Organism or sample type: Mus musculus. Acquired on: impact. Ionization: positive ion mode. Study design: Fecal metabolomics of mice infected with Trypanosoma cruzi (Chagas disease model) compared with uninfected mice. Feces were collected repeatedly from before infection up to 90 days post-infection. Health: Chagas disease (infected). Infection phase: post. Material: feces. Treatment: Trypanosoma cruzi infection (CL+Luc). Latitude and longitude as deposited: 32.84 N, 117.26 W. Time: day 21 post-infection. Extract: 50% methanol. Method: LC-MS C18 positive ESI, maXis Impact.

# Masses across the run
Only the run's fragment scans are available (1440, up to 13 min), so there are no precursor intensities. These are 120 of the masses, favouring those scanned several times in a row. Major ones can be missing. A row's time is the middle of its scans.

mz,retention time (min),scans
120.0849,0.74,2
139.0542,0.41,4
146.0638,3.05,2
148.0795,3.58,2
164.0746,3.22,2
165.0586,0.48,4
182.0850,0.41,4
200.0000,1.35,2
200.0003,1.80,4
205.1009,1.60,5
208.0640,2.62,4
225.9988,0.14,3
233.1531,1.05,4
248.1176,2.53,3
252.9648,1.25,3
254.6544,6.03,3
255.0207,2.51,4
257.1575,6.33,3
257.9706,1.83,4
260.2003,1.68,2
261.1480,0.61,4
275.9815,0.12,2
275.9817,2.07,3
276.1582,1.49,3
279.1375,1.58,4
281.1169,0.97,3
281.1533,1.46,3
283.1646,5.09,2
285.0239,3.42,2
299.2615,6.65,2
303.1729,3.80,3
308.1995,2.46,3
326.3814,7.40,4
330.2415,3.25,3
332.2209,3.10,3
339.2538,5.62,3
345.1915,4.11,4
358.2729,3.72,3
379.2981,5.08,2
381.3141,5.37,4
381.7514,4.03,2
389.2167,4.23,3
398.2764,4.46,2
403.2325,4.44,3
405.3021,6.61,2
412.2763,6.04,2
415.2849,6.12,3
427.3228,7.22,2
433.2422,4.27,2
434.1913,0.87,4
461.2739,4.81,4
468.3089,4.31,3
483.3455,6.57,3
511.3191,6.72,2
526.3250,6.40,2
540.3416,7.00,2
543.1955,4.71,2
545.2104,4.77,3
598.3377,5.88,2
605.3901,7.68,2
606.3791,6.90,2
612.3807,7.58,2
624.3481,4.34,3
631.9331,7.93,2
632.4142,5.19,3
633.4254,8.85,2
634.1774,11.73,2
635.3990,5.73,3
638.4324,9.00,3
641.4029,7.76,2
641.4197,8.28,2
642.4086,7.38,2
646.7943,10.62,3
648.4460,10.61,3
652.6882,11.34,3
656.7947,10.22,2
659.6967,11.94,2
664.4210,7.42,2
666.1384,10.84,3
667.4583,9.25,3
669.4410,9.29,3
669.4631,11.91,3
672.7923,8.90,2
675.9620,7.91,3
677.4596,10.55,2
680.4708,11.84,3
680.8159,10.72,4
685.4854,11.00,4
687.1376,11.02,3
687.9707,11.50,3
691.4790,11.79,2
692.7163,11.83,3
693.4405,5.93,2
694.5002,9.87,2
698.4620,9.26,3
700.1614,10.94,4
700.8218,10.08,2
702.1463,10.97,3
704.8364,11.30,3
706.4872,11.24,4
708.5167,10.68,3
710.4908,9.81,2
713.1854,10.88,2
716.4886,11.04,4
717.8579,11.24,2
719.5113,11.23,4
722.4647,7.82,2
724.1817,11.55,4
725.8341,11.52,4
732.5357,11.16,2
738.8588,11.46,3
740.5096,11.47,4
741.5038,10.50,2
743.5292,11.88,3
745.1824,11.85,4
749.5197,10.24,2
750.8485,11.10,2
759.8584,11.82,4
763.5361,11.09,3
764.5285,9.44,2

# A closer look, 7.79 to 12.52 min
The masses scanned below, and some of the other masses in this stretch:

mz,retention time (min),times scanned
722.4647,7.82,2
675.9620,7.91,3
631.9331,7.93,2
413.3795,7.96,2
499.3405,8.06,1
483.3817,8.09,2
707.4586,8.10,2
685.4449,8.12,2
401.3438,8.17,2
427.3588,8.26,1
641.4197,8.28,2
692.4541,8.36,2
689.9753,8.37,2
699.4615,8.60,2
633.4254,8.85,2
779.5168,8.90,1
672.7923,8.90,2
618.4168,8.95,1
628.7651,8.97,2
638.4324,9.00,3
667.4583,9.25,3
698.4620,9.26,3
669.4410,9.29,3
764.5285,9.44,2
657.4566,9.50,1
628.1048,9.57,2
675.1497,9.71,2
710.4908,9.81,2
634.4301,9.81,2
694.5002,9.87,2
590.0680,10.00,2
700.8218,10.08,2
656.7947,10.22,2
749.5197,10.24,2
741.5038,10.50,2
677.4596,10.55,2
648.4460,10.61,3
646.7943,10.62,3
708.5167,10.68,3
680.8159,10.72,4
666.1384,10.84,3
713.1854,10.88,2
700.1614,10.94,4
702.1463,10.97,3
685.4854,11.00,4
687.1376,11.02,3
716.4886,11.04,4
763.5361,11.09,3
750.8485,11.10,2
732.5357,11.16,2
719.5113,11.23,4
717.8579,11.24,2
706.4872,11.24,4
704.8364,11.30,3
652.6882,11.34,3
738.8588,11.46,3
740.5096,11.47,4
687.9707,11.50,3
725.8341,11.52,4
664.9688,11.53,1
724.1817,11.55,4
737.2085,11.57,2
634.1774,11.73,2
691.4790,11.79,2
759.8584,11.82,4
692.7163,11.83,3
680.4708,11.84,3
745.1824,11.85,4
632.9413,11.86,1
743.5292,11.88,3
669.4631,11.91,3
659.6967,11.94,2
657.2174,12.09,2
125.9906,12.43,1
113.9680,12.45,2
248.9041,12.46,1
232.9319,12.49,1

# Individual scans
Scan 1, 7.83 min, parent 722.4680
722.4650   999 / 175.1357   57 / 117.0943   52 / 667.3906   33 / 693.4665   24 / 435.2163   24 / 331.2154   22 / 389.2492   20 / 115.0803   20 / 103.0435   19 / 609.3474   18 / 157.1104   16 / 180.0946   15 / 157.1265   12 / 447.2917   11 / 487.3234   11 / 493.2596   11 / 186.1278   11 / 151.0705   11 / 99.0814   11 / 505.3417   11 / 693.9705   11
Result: No confident match or formula.

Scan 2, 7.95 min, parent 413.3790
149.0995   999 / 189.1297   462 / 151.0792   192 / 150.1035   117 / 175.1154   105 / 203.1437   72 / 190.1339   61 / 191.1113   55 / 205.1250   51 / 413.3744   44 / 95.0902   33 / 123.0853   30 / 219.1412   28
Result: Ion formula probably C29H49O+. This scan alone may not settle the call. Much of the strong signal is not assigned to this ion.

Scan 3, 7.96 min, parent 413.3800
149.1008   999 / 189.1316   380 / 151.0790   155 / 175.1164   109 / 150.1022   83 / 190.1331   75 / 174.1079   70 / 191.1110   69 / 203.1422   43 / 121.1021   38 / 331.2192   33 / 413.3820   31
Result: Ion formula probably C29H49O+. This scan alone may not settle the call. Much of the strong signal is not assigned to this ion.

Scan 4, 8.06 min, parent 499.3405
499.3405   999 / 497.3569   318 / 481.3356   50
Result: Ion formula probably C29H48NaO5+.

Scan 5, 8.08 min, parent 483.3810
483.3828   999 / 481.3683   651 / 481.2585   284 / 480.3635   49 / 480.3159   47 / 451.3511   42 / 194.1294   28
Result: Ion formula probably C30H52NaO3+. This scan alone may not settle the call.

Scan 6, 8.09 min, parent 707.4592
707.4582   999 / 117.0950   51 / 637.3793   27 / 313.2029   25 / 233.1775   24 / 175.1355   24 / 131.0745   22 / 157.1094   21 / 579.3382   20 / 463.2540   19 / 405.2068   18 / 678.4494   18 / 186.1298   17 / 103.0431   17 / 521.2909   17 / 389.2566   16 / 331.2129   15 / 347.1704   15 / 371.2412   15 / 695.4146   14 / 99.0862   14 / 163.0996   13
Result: Ion formula probably C34H68NaO13+. This scan alone may not settle the call.

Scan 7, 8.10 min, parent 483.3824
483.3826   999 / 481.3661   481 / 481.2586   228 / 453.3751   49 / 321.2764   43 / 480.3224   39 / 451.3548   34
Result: Ion formula probably C30H52NaO3+. This scan alone may not settle the call.

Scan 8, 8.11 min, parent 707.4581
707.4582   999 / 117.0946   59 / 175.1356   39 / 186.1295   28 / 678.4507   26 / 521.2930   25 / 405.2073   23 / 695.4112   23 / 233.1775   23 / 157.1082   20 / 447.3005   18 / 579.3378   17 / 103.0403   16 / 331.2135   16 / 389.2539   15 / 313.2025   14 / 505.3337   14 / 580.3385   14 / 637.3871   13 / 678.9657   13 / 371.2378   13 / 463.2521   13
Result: Ion formula probably C34H68NaO13+. This scan alone may not settle the call.

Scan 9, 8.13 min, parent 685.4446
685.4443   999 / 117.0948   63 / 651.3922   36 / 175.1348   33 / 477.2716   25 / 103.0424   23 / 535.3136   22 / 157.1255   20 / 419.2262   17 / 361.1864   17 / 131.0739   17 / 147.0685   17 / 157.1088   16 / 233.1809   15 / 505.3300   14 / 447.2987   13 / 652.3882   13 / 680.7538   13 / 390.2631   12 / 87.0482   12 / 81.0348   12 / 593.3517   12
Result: No confident match or formula.

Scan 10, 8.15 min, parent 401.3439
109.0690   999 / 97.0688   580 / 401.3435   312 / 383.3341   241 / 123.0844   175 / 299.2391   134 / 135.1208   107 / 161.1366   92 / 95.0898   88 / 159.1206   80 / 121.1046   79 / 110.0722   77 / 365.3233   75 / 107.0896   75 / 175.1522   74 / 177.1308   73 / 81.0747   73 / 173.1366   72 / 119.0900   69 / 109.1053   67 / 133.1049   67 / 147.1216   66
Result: Likely formula C27H44O2 ([M+H]+, ion C27H45O2+). Much of the strong signal is not assigned to this ion.

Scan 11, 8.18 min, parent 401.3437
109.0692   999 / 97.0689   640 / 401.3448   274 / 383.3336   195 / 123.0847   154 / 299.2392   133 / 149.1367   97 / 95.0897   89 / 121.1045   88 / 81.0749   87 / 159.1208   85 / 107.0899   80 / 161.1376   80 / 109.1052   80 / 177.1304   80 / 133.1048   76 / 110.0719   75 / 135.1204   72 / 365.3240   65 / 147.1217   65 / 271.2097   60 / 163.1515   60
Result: Likely formula C27H44O2 ([M+H]+, ion C27H45O2+). Much of the strong signal is not assigned to this ion.

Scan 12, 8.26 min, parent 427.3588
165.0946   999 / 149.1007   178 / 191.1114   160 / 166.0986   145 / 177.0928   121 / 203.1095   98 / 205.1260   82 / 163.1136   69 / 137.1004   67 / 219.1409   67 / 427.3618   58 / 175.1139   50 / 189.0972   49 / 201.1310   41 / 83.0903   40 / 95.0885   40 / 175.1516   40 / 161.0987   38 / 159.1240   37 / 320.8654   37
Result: Composition C29H47O2+; not identified further. This scan alone may not settle the call. Much of the strong signal is not assigned to this ion.

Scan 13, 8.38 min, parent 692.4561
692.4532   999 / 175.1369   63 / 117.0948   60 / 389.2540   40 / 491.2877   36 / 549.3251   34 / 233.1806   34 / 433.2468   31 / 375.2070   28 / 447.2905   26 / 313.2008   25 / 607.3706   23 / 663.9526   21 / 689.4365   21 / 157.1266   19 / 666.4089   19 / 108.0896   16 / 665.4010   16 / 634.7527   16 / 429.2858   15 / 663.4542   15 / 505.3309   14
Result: No confident match or formula.

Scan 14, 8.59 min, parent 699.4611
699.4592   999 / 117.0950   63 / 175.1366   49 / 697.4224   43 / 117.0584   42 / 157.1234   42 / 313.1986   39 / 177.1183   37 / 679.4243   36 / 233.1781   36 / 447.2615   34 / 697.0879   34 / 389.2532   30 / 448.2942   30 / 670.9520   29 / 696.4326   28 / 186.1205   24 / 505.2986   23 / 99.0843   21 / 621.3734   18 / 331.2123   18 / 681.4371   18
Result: No confident match or formula.

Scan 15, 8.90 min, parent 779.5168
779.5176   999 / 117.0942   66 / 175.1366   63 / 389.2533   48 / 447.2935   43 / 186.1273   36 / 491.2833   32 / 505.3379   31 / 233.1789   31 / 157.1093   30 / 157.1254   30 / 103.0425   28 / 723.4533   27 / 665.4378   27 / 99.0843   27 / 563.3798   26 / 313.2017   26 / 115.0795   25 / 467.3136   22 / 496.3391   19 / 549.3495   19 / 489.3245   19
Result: Precursor loses C4H8 to 723.4533.

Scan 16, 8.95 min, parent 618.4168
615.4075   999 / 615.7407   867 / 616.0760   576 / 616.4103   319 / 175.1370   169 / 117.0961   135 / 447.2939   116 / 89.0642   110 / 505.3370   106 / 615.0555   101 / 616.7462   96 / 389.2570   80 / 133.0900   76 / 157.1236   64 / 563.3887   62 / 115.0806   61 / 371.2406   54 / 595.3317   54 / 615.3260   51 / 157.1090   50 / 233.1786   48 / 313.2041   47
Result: Unassigned.

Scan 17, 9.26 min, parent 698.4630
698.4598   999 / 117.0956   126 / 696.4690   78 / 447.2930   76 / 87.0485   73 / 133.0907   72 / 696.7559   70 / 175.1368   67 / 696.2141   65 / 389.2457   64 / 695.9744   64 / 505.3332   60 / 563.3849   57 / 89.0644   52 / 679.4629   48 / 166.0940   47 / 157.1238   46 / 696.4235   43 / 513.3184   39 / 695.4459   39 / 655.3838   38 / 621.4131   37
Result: Unknown.

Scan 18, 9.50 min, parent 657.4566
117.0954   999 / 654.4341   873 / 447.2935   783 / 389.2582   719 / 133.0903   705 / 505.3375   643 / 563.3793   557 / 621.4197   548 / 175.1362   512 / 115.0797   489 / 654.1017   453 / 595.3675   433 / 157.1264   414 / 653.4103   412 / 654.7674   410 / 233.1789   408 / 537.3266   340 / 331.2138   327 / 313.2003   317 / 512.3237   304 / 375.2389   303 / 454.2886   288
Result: Ion formula probably C34H66NaO10+. The call may need more than this one scan. Much of the strong signal is not assigned to this ion.

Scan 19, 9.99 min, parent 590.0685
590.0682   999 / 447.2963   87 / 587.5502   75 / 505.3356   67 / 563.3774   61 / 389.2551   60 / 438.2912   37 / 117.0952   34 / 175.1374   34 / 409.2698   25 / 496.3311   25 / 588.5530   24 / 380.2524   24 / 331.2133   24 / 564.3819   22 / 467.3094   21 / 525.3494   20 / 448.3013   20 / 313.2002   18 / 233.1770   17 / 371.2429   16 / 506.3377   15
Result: Reads as inorganic or metal-containing ion. This scan alone may not settle the call.

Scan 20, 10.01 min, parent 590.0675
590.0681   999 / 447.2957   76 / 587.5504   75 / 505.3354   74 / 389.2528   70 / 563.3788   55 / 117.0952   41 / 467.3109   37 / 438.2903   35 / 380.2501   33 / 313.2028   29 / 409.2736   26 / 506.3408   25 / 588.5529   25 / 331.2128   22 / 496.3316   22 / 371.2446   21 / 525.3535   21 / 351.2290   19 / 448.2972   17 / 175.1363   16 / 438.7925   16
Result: Reads as inorganic or metal-containing ion. This scan alone may not settle the call.

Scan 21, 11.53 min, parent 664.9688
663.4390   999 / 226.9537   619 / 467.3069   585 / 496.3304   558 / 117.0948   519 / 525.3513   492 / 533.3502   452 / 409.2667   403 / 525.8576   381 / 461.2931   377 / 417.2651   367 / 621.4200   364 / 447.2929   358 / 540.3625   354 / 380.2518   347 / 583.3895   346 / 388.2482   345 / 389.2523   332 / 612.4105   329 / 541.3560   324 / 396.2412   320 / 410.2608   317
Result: Reads as inorganic or metal-containing ion. This scan alone may not settle the call.

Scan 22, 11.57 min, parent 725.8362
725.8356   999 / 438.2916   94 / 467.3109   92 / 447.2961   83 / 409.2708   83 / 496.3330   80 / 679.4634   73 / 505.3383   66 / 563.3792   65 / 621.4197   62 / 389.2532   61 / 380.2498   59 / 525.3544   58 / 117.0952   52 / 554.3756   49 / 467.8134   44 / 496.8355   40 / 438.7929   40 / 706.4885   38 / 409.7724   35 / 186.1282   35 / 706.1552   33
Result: No confident match or formula.

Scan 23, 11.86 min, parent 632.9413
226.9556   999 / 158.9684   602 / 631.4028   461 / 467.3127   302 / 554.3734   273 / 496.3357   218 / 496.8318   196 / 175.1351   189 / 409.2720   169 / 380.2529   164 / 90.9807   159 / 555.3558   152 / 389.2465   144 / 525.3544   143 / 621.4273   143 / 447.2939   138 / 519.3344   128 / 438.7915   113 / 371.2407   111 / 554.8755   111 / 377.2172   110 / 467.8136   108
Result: Reads as inorganic or metal-containing ion. This scan alone may not settle the call.

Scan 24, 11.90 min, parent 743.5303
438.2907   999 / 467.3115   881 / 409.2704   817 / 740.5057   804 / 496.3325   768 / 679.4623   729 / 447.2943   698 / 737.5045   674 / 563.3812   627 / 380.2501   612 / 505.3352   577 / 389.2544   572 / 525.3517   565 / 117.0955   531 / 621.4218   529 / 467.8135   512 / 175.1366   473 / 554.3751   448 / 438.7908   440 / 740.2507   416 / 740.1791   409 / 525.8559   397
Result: Unknown.

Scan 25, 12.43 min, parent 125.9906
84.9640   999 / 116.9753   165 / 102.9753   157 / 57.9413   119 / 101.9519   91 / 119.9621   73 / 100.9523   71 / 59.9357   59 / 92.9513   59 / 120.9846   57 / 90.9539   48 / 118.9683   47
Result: Reads as inorganic or metal-containing ion.

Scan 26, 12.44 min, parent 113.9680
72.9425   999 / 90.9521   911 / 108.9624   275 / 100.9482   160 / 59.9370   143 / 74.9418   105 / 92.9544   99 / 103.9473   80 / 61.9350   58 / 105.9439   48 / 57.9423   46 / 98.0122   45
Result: Reads as inorganic or metal-containing ion.

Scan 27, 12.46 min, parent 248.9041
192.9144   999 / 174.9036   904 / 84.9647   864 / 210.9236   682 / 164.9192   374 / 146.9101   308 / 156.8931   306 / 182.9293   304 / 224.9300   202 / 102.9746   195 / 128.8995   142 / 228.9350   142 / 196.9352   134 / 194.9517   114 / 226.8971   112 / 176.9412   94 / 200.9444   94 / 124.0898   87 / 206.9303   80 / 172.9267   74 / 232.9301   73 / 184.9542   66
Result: Reads as inorganic or metal-containing ion.

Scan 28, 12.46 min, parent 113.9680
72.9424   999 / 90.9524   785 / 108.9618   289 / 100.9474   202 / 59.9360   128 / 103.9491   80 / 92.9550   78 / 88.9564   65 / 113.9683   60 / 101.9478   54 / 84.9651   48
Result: Reads as inorganic or metal-containing ion.

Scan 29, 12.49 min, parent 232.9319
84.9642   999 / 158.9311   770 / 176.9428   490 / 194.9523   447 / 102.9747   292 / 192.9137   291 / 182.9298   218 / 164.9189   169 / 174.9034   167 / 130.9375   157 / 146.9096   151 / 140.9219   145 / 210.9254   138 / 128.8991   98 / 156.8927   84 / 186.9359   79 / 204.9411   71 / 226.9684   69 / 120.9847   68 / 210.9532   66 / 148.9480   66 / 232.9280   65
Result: Reads as inorganic or metal-containing ion.

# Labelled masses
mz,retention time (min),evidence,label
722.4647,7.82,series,"probably an ethoxylated polymer, in a series 44.026 Da apart in neutral mass"
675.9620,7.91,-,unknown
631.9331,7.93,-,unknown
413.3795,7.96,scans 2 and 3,tentatively C29H49O+ (the spectrum may be mixed)
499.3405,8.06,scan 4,tentatively C29H48NaO5+
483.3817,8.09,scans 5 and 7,tentatively C30H52NaO3+
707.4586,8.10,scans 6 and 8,"tentatively C34H68NaO13+, in a PEG-type series, so probably a contaminant"
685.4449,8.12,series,"probably an ethoxylated polymer, in a series 44.026 Da apart in neutral mass"
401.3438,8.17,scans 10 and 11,probably C27H44O2 [M+H]+ (the spectrum may be mixed)
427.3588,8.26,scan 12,probably C29H47O2+ (the spectrum may be mixed)
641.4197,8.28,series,"probably an ethoxylated polymer, in a series 44.026 Da apart in neutral mass"
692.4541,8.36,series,"probably an ethoxylated polymer, in a series 44.026 Da apart in neutral mass"
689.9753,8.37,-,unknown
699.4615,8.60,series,"probably an ethoxylated polymer, in a series 44.026 Da apart in neutral mass"
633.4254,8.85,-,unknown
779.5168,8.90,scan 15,unknown
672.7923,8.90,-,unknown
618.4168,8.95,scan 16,unknown
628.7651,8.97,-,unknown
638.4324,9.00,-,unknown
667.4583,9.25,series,"probably an ethoxylated polymer, in a series 44.026 Da apart in neutral mass"
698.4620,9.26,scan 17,unknown
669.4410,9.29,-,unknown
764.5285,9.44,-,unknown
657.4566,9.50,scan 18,"tentatively C34H66NaO10+ (the spectrum may be mixed), in a PEG-type series, so probably a contaminant"
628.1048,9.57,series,"probably an ethoxylated polymer, in a series 44.026 Da apart in neutral mass"
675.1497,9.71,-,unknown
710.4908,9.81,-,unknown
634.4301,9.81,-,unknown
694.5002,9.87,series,"probably an ethoxylated polymer, in a series 44.026 Da apart in neutral mass"
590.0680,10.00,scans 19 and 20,probably an inorganic or metal-containing ion
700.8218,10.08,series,"probably an ethoxylated polymer, in a series 44.026 Da apart in neutral mass"
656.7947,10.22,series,"probably an ethoxylated polymer, in a series 44.026 Da apart in neutral mass"
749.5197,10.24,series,"probably an ethoxylated polymer, in a series 44.026 Da apart in neutral mass"
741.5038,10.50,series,"probably an ethoxylated polymer, in a series 44.026 Da apart in neutral mass"
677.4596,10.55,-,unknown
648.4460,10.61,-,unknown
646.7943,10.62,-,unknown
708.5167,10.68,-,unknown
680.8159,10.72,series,"probably an ethoxylated polymer, in a series 44.026 Da apart in neutral mass"
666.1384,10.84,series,"probably an ethoxylated polymer, in a series 44.026 Da apart in neutral mass"
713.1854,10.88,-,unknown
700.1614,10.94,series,"probably an ethoxylated polymer, in a series 44.026 Da apart in neutral mass"
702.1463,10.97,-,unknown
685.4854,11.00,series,"probably an ethoxylated polymer, in a series 44.026 Da apart in neutral mass"
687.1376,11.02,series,"probably an ethoxylated polymer, in a series 44.026 Da apart in neutral mass"
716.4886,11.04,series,"probably an ethoxylated polymer, in a series 44.026 Da apart in neutral mass"
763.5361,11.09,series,"probably an ethoxylated polymer, in a series 44.026 Da apart in neutral mass"
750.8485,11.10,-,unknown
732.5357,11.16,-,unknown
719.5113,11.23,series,"probably an ethoxylated polymer, in a series 44.026 Da apart in neutral mass"
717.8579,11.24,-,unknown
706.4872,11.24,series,"probably an ethoxylated polymer, in a series 44.026 Da apart in neutral mass"
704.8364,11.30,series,"probably an ethoxylated polymer, in a series 44.026 Da apart in neutral mass"
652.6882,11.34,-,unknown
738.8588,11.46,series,"probably an ethoxylated polymer, in a series 44.026 Da apart in neutral mass"
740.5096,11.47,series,"probably an ethoxylated polymer, in a series 44.026 Da apart in neutral mass"
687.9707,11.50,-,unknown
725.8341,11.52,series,"probably an ethoxylated polymer, in a series 44.026 Da apart in neutral mass"
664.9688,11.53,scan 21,probably an inorganic or metal-containing ion
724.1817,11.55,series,"probably an ethoxylated polymer, in a series 44.026 Da apart in neutral mass"
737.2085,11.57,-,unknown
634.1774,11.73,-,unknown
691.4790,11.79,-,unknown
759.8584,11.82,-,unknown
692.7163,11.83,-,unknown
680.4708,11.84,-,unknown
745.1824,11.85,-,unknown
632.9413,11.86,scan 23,probably an inorganic or metal-containing ion
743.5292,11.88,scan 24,unknown
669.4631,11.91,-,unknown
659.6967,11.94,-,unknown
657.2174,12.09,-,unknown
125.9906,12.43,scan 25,probably an inorganic or metal-containing ion
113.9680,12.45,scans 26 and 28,probably an inorganic or metal-containing ion
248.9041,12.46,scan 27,probably an inorganic or metal-containing ion
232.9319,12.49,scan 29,probably an inorganic or metal-containing ion